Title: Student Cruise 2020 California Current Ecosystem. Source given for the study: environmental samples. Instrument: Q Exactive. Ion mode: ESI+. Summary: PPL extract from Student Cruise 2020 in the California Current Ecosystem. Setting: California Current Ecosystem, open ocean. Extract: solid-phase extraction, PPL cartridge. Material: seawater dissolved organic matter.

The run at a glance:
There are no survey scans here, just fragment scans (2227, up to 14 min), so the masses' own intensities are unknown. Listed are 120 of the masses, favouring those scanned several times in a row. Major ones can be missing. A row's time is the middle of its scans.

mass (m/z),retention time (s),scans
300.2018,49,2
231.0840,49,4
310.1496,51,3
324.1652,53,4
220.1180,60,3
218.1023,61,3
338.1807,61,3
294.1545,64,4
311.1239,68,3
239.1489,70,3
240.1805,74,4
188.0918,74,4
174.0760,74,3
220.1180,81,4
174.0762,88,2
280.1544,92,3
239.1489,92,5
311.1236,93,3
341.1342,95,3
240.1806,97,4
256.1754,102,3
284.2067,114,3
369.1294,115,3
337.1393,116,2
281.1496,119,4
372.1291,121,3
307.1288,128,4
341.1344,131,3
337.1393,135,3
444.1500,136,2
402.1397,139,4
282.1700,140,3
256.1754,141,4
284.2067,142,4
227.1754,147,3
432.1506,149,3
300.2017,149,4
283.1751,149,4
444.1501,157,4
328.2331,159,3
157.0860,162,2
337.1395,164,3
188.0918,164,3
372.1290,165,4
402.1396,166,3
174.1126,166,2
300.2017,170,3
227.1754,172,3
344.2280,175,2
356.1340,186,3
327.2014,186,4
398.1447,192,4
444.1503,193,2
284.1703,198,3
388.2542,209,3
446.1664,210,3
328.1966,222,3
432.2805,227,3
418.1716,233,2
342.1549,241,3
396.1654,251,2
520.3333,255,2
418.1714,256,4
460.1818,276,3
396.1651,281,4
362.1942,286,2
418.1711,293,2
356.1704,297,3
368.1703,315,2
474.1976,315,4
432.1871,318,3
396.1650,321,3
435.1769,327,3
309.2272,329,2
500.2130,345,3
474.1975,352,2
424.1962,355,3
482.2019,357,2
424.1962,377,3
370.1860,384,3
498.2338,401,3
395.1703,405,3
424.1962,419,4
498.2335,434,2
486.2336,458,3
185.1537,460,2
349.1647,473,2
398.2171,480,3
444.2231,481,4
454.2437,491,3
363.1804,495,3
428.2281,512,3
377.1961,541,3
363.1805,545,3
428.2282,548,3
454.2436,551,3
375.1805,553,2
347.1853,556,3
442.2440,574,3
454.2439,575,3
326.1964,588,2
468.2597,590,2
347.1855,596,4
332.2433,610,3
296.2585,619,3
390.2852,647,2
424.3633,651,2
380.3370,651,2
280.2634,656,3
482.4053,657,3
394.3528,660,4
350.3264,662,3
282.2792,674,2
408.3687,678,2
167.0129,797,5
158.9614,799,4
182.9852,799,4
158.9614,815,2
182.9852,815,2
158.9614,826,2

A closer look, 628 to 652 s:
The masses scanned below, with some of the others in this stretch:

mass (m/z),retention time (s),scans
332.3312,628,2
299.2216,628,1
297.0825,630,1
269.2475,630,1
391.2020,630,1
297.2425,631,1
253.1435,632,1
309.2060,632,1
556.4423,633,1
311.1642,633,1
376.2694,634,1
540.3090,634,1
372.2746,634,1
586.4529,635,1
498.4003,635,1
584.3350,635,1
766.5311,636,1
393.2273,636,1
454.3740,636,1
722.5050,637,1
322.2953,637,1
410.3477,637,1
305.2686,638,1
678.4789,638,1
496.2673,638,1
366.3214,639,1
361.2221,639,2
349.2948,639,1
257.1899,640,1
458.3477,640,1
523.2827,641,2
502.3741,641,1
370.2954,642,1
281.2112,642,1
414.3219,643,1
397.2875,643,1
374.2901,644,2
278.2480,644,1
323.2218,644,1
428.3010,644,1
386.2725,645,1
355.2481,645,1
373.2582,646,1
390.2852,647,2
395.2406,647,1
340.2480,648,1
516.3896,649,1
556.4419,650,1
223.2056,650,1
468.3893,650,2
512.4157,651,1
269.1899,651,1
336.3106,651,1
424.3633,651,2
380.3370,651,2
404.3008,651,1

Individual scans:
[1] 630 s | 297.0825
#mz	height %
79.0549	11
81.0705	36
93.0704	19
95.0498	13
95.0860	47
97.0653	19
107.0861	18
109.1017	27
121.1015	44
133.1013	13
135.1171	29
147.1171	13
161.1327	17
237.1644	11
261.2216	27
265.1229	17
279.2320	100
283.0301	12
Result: Fragments with one fitting formula: 97.0653 C6H9O+, 95.0860 C7H11+, 95.0498 C6H7O+, 93.0704 C7H9+, 81.0705 C6H9+, 79.0549 C6H7+.

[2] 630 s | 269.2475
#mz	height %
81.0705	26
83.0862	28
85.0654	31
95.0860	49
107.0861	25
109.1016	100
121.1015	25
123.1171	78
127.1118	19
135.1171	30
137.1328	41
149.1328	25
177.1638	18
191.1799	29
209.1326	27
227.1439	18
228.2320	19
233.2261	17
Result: C17H33O2+; most likely C17H32O2 as [M+H]+. No structure assigned.
Peak formulas, by exact mass: 81.0705: C6H9+; 83.0862: C6H11+; 85.0654: C5H9O+; 95.0860: C7H11+; 107.0861: C8H11+; 109.1016: C8H13+; 121.1015: C9H13+; 123.1171: C9H15+; 127.1118: C8H15O+; 135.1171: C10H15+; 137.1328: C10H17+; 191.1799: C14H23+

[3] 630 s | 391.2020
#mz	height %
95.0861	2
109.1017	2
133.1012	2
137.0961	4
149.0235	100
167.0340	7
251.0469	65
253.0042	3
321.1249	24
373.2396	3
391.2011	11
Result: Composition C22H32O4P+; not identified further.

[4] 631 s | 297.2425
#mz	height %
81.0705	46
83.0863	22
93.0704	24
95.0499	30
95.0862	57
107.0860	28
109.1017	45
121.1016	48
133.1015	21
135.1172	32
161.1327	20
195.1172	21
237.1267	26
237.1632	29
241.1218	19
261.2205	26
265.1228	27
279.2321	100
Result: Composition C18H33O3+; not identified further.
Peak formulas, by exact mass: 81.0705: C6H9+; 83.0863: C6H11+; 93.0704: C7H9+; 95.0499: C6H7O+; 95.0862: C7H11+; 107.0860: C8H11+; 109.1017: C8H13+; 121.1016: C9H13+; 133.1015: C10H13+; 135.1172: C10H15+; 161.1327: C12H17+; 279.2321: C18H31O2+ loss of H2O

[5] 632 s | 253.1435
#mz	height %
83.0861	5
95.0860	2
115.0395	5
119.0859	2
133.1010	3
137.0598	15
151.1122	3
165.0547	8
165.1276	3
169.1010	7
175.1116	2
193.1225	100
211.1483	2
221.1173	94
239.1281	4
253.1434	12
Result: C14H21O4+; most likely C14H20O4 as [M+H]+. No structure assigned.
Structure candidates for C14H20O4 [M+H]+, most likely first: 0.09 COC(=O)CCC(=O)C1=C(C)C(=O)CCC1(C)C (in silico); 0.07 COC(=O)C1(C)CC2C(=O)CC1(C)C(=O)C2(C)C; 0.84 none of these
Peak formulas, by exact mass: 83.0861: C6H11+; 115.0395: C5H7O3+; 137.0598: C8H9O2+; 165.0547: C9H9O3+ loss of C5H12O; 169.1010: C13H13+; 193.1225: C12H17O2+ loss of C2H4O2; 221.1173: C13H17O3+ loss of CH4O; 253.1434: precursor

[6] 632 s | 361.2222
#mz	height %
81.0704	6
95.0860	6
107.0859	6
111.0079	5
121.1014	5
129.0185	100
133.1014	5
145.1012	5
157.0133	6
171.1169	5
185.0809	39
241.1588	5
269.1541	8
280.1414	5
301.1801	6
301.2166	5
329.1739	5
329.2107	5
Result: [M+H]+ of C18H32O7: Tributyl citrate, CCCCOC(=O)CC(O)(CC(=O)OCCCC)C(=O)OCCCC, or an isomer much like it. Likely class: Carboxylic acids and derivatives.
Structure candidates for C18H32O7 [M+H]+, most likely first: 0.28 Tributyl citrate, CCCCOC(=O)CC(O)(CC(=O)OCCCC)C(=O)OCCCC; 0.04 tris(2-methylpropyl) 2-hydroxypropane-1,2,3-tricarboxylate, CC(C)COC(=O)CC(O)(CC(=O)OCC(C)C)C(=O)OCC(C)C; 0.68 none of these
Peak formulas, by exact mass: 81.0704: C6H9+; 95.0860: C7H11+; 107.0859: C8H11+; 111.0079: C5H3O3+; 121.1014: C9H13+; 129.0185: C5H5O4+; 133.1014: C10H13+; 145.1012: C11H13+; 157.0133: C6H5O5+; 171.1169: C13H15+; 185.0809: C9H13O4+; 241.1588: C17H21O+

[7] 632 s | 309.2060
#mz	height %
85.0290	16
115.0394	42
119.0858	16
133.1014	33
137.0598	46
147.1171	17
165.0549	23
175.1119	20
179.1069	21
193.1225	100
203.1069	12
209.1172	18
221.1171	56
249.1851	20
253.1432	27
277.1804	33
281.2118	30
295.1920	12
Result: Composition C18H29O4+; not identified further.
Peak formulas, by exact mass: 85.0290: C4H5O2+; 115.0394: C5H7O3+; 119.0858: C9H11+; 133.1014: C10H13+; 137.0598: C8H9O2+; 147.1171: C11H15+; 165.0549: C9H9O3+; 175.1119: C12H15O+; 179.1069: C11H15O2+; 193.1225: C12H17O2+; 209.1172: C12H17O3+; 249.1851: C16H25O2+ loss of C2H4O2; 277.1804: C17H25O3+ loss of CH4O; 281.2118: C17H29O3+ loss of CO; 295.1920: C17H27O4+ loss of CH2

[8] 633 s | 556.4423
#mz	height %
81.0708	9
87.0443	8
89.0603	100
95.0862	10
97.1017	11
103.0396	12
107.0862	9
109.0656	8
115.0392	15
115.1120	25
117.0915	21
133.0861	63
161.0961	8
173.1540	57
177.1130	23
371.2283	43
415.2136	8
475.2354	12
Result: C28H62NO9+; most likely C28H58O9 as [M+NH4]+. No structure assigned.
Structure candidates for C28H58O9 [M+NH4]+, most likely first: 0.50 Octaethylene glycol monododecyl ether, CCCCCCCCCCCCOCCOCCOCCOCCOCCOCCOCCOCCO; 0.50 none of these
Peak formulas, by exact mass: 81.0708: C6H9+; 87.0443: C4H7O2+; 89.0603: C4H9O2+; 95.0862: C7H11+; 97.1017: C7H13+; 103.0396: C4H7O3+; 107.0862: C8H11+; 109.0656: C7H9O+; 115.0392: C5H7O3+; 115.1120: C7H15O+; 117.0915: C6H13O2+; 133.0861: C6H13O3+; 161.0961: C11H13O+; 173.1540: C10H21O2+; 177.1130: C8H17O4+; 371.2283: C16H35O9+

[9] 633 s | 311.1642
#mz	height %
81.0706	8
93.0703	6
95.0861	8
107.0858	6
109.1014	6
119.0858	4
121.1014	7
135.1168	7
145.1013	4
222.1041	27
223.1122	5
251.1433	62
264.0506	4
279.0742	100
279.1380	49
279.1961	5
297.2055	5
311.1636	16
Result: Composition C20H23O3+; not identified further.

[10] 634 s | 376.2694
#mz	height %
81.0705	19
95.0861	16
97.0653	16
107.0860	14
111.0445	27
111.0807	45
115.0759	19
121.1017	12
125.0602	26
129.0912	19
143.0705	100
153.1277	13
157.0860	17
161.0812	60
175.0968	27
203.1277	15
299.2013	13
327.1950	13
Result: C19H38NO6+; most likely C19H34O6 as [M+NH4]+. No structure assigned. Likely class: Fatty Acyls.
Peak formulas, by exact mass: 81.0705: C6H9+; 95.0861: C7H11+; 97.0653: C6H9O+; 107.0860: C8H11+; 111.0445: C6H7O2+; 111.0807: C7H11O+; 115.0759: C6H11O2+; 121.1017: C9H13+; 125.0602: C7H9O2+; 129.0912: C7H13O2+; 143.0705: C7H11O3+; 153.1277: C10H17O+; 157.0860: C8H13O3+; 161.0812: C7H13O4+; 175.0968: C8H15O4+; 203.1277: C10H19O4+

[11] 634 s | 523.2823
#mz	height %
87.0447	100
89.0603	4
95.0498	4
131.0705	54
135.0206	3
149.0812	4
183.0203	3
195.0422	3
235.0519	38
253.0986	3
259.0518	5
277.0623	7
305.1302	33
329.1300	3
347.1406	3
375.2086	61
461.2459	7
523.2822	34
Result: Fragments with one fitting formula: 131.0705 C6H11O3+, 87.0447 C4H7O2+.

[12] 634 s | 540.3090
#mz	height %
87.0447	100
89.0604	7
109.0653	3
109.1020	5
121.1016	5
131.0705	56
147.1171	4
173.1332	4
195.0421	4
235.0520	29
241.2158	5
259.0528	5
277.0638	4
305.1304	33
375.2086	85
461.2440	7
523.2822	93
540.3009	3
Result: C25H47N3NaO6S+ fits the precursor's mass; [M+Na]+ of C25H47N3O6S. Structure not assigned.
Peak formulas, by exact mass: 87.0447: C4H7O2+; 109.1020: C8H13+; 121.1016: C9H13+; 131.0705: C6H11O3+; 305.1304: C14H22N2NaO2S+; 375.2086: C19H32N2NaO2S+; 523.2822: C25H44N2NaO6S+ loss of NH3

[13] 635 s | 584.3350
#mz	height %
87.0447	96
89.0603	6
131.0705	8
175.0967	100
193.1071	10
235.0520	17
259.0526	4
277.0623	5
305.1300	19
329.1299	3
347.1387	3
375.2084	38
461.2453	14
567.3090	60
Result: Formula C27H51N3O7S ([M+Na]+), rings plus double bonds: 4. No structure assigned.
Peak formulas, by exact mass: 87.0447: C4H7O2+; 131.0705: C6H11O3+; 175.0967: C8H15O4+; 193.1071: C8H17O5+; 375.2084: C19H32N2NaO2S+; 461.2453: C22H39NO7S+•; 567.3090: C27H48N2NaO7S+ loss of NH3

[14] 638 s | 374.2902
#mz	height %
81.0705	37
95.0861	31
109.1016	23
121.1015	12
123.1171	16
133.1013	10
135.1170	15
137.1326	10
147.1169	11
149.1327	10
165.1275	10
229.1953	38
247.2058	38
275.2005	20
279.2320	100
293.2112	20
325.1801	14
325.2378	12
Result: C20H40NO5+; most likely C20H36O5 as [M+NH4]+. No structure assigned.
Peak formulas, by exact mass: 81.0705: C6H9+; 95.0861: C7H11+; 109.1016: C8H13+; 121.1015: C9H13+; 123.1171: C9H15+; 133.1013: C10H13+; 135.1170: C10H15+; 137.1326: C10H17+; 147.1169: C11H15+; 149.1327: C11H17+; 165.1275: C11H17O+; 229.1953: C17H25+; 247.2058: C17H27O+; 279.2320: C18H31O2+; 325.2378: C19H33O4+

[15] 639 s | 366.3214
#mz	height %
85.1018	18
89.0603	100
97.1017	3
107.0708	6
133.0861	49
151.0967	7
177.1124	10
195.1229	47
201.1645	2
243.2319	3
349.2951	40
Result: C19H44NO5+; most likely C19H40O5 as [M+NH4]+. No structure assigned. Likely class: Organooxygen compounds.
Structure candidates for C19H40O5 [M+NH4]+, most likely first: 0.49 2-[2-[2-(2-undecoxyethoxy)ethoxy]ethoxy]ethanol, CCCCCCCCCCCOCCOCCOCCOCCO; 0.51 none of these
Peak formulas, by exact mass: 85.1018: C6H13+; 107.0708: C4H11O3+; 151.0967: C6H15O4+; 195.1229: C8H19O5+

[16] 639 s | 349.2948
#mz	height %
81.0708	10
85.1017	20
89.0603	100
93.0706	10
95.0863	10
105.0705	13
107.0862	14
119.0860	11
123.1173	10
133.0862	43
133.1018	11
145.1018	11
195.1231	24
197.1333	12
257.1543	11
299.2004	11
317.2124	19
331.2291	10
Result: Comes out with scan 15, and together they fit one molecule, C19H40O5, as [M+NH4]+ there and [M+H]+ here. That would make the ion C19H41O5+.
Structure candidates for C19H40O5 [M+H]+, most likely first: 0.54 2-[2-[2-(2-undecoxyethoxy)ethoxy]ethoxy]ethanol, CCCCCCCCCCCOCCOCCOCCOCCO; 0.05 2-[2-[2-[2-(3-methyldecoxy)ethoxy]ethoxy]ethoxy]ethanol, CCCCCCCC(C)CCOCCOCCOCCOCCO; 0.41 none of these
Peak formulas, by exact mass: 81.0708: C6H9+; 85.1017: C6H13+; 93.0706: C7H9+; 95.0863: C7H11+; 105.0705: C8H9+; 107.0862: C8H11+; 119.0860: C9H11+; 123.1173: C9H15+; 133.1018: C10H13+; 145.1018: C11H13+; 195.1231: C8H19O5+

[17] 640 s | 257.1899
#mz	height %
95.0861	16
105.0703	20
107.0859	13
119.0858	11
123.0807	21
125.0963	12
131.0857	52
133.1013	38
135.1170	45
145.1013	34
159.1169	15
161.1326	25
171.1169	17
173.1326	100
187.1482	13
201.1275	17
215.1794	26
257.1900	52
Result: Composition C18H25O+; not identified further.
Peak formulas, by exact mass: 95.0861: C7H11+; 105.0703: C8H9+; 107.0859: C8H11+; 119.0858: C9H11+; 123.0807: C8H11O+; 125.0963: C8H13O+; 131.0857: C10H11+; 133.1013: C10H13+; 135.1170: C10H15+; 145.1013: C11H13+; 159.1169: C12H15+ loss of C6H10O; 161.1326: C12H17+ loss of C6H8O; 171.1169: C13H15+ loss of C5H10O; 173.1326: C13H17+ loss of C5H8O; 187.1482: C14H19+ loss of C4H6O; 201.1275: C14H17O+ loss of C4H8; 215.1794: C16H23+ loss of C2H2O; 257.1900: precursor

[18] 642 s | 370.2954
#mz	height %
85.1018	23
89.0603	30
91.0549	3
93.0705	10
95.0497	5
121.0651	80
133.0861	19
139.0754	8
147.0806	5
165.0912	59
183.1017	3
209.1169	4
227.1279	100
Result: C21H40NO4+; most likely C21H36O4 as [M+NH4]+. No structure assigned. Likely class: Phenol ethers.
Structure candidates for C21H36O4 [M+NH4]+, most likely first: 0.29 CCCCCCC(C)(C)c1ccc(OCCOCCOCCO)cc1; 0.71 none of these
Peak formulas, by exact mass: 85.1018: C6H13+; 93.0705: C7H9+; 95.0497: C6H7O+; 121.0651: C8H9O+; 139.0754: C8H11O2+; 147.0806: C10H11O+; 165.0912: C10H13O2+; 227.1279: C12H19O4+

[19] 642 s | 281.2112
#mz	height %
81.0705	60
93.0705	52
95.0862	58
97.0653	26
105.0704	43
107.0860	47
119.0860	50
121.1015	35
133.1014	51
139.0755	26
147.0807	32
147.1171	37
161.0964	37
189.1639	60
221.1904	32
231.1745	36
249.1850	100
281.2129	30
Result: Composition C17H29O3+; not identified further.
Peak formulas, by exact mass: 81.0705: C6H9+; 93.0705: C7H9+; 95.0862: C7H11+; 97.0653: C6H9O+; 105.0704: C8H9+; 107.0860: C8H11+; 119.0860: C9H11+; 121.1015: C9H13+; 133.1014: C10H13+; 139.0755: C8H11O2+; 147.0807: C10H11O+; 147.1171: C11H15+; 189.1639: C14H21+ loss of C3H8O3; 221.1904: C15H25O+ loss of C2H4O2; 231.1745: C16H23O+; 249.1850: C16H25O2+ loss of CH4O; 281.2129: precursor

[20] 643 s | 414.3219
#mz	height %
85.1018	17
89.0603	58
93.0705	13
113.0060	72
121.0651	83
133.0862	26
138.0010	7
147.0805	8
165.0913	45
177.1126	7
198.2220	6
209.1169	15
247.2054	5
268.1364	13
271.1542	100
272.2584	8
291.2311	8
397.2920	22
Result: C23H44NO5+; most likely C23H40O5 as [M+NH4]+. No structure assigned.
Peak formulas, by exact mass: 85.1018: C6H13+; 93.0705: C7H9+; 121.0651: C8H9O+; 147.0805: C10H11O+; 165.0913: C10H13O2+; 198.2220: C13H28N+; 271.1542: C14H23O5+

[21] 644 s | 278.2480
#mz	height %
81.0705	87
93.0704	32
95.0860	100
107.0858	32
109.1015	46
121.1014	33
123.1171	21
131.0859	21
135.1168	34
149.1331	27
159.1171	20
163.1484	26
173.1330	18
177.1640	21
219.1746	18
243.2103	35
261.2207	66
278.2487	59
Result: Probably FA 18:3 amide, C18H31NO, as [M+H]+.
Peak formulas, by exact mass: 81.0705: C6H9+; 93.0704: C7H9+; 95.0860: C7H11+; 107.0858: C8H11+; 109.1015: C8H13+; 121.1014: C9H13+; 123.1171: C9H15+; 131.0859: C10H11+; 135.1168: C10H15+; 149.1331: C11H17+; 163.1484: C12H19+; 177.1640: C13H21+; 219.1746: C15H23O+ loss of C3H9N; 278.2487: precursor

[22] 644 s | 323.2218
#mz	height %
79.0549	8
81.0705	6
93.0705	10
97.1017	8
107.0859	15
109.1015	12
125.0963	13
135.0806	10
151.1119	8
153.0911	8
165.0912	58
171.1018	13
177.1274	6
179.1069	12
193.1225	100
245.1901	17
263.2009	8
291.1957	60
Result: C19H31O4+; most likely C19H30O4 as [M+H]+. No structure assigned.
Peak formulas, by exact mass: 79.0549: C6H7+; 81.0705: C6H9+; 93.0705: C7H9+; 97.1017: C7H13+; 107.0859: C8H11+; 109.1015: C8H13+; 125.0963: C8H13O+; 135.0806: C9H11O+; 151.1119: C10H15O+; 153.0911: C9H13O2+; 165.0912: C10H13O2+; 171.1018: C9H15O3+; 177.1274: C12H17O+; 179.1069: C11H15O2+; 193.1225: C12H17O2+; 245.1901: C17H25O+ loss of C2H6O3; 263.2009: C17H27O2+ loss of C2H4O2; 291.1957: C18H27O3+ loss of CH4O

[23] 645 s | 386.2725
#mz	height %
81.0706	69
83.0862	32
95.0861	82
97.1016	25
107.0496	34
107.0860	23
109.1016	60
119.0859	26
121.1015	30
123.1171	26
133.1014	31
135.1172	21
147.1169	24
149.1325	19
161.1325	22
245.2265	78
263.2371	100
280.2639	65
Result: Fragments with one fitting formula: 147.1169 C11H15+, 135.1172 C10H15+, 133.1014 C10H13+, 123.1171 C9H15+, 121.1015 C9H13+, 119.0859 C9H11+, 109.1016 C8H13+, 107.0860 C8H11+, 107.0496 C7H7O+, 97.1016 C7H13+, 95.0861 C7H11+, 83.0862 C6H11+, 81.0706 C6H9+.

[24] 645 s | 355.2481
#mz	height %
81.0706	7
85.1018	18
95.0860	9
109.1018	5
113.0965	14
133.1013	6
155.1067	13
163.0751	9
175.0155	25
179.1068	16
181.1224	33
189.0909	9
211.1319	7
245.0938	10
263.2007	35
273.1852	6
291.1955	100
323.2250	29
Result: C20H35O5+; most likely C20H34O5 as [M+H]+. No structure assigned.

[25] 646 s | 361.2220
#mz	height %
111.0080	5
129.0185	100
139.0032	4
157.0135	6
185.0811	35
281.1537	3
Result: [M+H]+, C18H32O7, CCCCOC(=O)CC(O)(CC(=O)OCCCC)C(=O)OCCCC, Tributyl citrate [level 2].
Peak formulas, by exact mass: 111.0080: C5H3O3+; 129.0185: C5H5O4+; 157.0135: C6H5O5+; 185.0811: C9H13O4+

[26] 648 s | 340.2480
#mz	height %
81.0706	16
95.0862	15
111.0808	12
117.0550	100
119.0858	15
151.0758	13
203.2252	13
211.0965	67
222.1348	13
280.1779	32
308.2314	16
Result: Best ion formula, uncertain: C19H34NO4+.
Peak formulas, by exact mass: 81.0706: C6H9+; 95.0862: C7H11+; 111.0808: C7H11O+; 117.0550: C5H9O3+; 119.0858: C9H11+; 151.0758: C9H11O2+; 211.0965: C11H15O4+

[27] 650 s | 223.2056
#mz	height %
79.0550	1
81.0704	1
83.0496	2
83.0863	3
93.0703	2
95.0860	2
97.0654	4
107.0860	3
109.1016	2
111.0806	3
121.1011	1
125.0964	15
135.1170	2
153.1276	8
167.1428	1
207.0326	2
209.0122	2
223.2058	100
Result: C15H27O+; most likely C15H26O as [M+H]+. No structure assigned.
Structure candidates for C15H26O [M+H]+, most likely first: 0.43 3-heptyl-5,5-dimethylcyclohex-2-en-1-one, CCCCCCCC1=CC(=O)CC(C)(C)C1; 0.57 none of these
Peak formulas, by exact mass: 79.0550: C6H7+; 81.0704: C6H9+; 83.0496: C5H7O+; 83.0863: C6H11+; 93.0703: C7H9+; 95.0860: C7H11+; 97.0654: C6H9O+; 107.0860: C8H11+; 109.1016: C8H13+; 111.0806: C7H11O+; 121.1011: C9H13+; 125.0964: C8H13O+ loss of C7H14; 135.1170: C10H15+ loss of C5H12O; 153.1276: C10H17O+ loss of C5H10; 167.1428: C11H19O+ loss of C4H8; 223.2058: precursor

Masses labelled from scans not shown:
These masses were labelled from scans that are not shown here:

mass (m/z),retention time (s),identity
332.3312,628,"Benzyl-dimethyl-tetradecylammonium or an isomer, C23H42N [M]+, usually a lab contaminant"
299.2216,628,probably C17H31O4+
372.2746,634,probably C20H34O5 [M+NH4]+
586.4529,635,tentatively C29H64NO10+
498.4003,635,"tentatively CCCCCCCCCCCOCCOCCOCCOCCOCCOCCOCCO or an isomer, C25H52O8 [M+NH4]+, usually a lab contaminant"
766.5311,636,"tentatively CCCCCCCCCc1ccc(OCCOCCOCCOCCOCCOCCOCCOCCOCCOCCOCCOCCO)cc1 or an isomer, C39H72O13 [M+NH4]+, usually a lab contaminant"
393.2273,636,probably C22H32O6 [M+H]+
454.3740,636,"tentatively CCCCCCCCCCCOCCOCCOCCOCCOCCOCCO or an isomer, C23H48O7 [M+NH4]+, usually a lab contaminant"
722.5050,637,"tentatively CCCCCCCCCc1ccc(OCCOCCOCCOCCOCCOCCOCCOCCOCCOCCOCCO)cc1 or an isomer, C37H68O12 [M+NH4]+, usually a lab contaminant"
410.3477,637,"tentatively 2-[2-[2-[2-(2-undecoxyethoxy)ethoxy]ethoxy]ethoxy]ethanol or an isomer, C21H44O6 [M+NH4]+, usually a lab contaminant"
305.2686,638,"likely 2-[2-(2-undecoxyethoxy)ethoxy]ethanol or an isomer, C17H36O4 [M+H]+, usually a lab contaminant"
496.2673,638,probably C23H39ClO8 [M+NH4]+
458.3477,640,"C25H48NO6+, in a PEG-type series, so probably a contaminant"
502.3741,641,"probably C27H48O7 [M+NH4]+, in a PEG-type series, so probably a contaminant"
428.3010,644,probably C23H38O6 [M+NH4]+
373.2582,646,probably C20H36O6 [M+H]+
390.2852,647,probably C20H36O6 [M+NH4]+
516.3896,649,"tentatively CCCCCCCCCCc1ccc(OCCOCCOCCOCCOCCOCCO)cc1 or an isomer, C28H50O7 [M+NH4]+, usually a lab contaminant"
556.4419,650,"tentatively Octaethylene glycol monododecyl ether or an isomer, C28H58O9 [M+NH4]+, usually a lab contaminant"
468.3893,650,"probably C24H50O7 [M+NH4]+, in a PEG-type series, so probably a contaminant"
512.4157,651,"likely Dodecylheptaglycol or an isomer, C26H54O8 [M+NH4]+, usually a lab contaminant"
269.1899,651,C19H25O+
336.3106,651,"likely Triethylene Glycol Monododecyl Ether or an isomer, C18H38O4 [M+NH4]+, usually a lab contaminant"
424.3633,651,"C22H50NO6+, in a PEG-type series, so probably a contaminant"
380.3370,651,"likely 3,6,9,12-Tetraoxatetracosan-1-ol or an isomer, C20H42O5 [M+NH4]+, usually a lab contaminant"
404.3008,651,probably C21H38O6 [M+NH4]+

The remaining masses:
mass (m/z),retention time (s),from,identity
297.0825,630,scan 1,no label
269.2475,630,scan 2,probably C17H32O2 [M+H]+
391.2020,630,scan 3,probably C22H32O4P+
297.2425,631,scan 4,C18H33O3+
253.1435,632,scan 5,probably C14H20O4 [M+H]+
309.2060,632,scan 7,C18H29O4+
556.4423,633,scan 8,"probably C28H58O9 [M+NH4]+, in a PEG-type series, so probably a contaminant"
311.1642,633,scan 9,probably C20H23O3+
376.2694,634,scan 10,probably C19H34O6 [M+NH4]+
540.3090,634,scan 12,probably C25H47N3O6S [M+Na]+
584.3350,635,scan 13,probably C27H51N3O7S [M+Na]+
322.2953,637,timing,"probably [M+NH4]+ of the molecule that gives 305.2686 (likely 2-[2-(2-undecoxyethoxy)ethoxy]ethanol or an isomer), usually a lab contaminant"
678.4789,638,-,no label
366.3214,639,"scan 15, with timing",probably [M+NH4]+ of the molecule that gives 349.2948 (C19H40O5)
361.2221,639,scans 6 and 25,"Tributyl citrate or an isomer, C18H32O7 [M+H]+, usually a lab contaminant"
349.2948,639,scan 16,probably C19H40O5 [M+H]+
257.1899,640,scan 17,C18H25O+
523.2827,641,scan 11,no label
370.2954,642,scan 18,"probably C21H36O4 [M+NH4]+, in a PEG-type series, so probably a contaminant"
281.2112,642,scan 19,C17H29O3+
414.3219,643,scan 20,"probably C23H40O5 [M+NH4]+, in a PEG-type series, so probably a contaminant"
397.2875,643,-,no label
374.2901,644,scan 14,probably C20H36O5 [M+NH4]+
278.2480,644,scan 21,"likely FA 18:3 amide, C18H31NO [M+H]+"
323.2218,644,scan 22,probably C19H30O4 [M+H]+
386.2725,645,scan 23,no label
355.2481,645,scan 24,probably C20H34O5 [M+H]+
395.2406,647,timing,probably [M+Na]+ of the molecule that gives 373.2582 (C20H36O6)
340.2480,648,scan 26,tentatively C19H34NO4+
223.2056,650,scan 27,probably C15H26O [M+H]+

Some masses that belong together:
- At 638 s, 2 masses probably come from one molecule, likely 2-[2-(2-undecoxyethoxy)ethoxy]ethanol or an isomer (C17H36O4), usually a lab contaminant: 305.2686 [M+H]+ and 322.2953 [M+NH4]+.
- At 639 s, 2 masses probably come from one molecule, C19H40O5: 349.2948 [M+H]+ and 366.3214 [M+NH4]+.
- At 646 s, 2 masses probably come from one molecule, C20H36O6: 373.2582 [M+H]+ and 395.2406 [M+Na]+.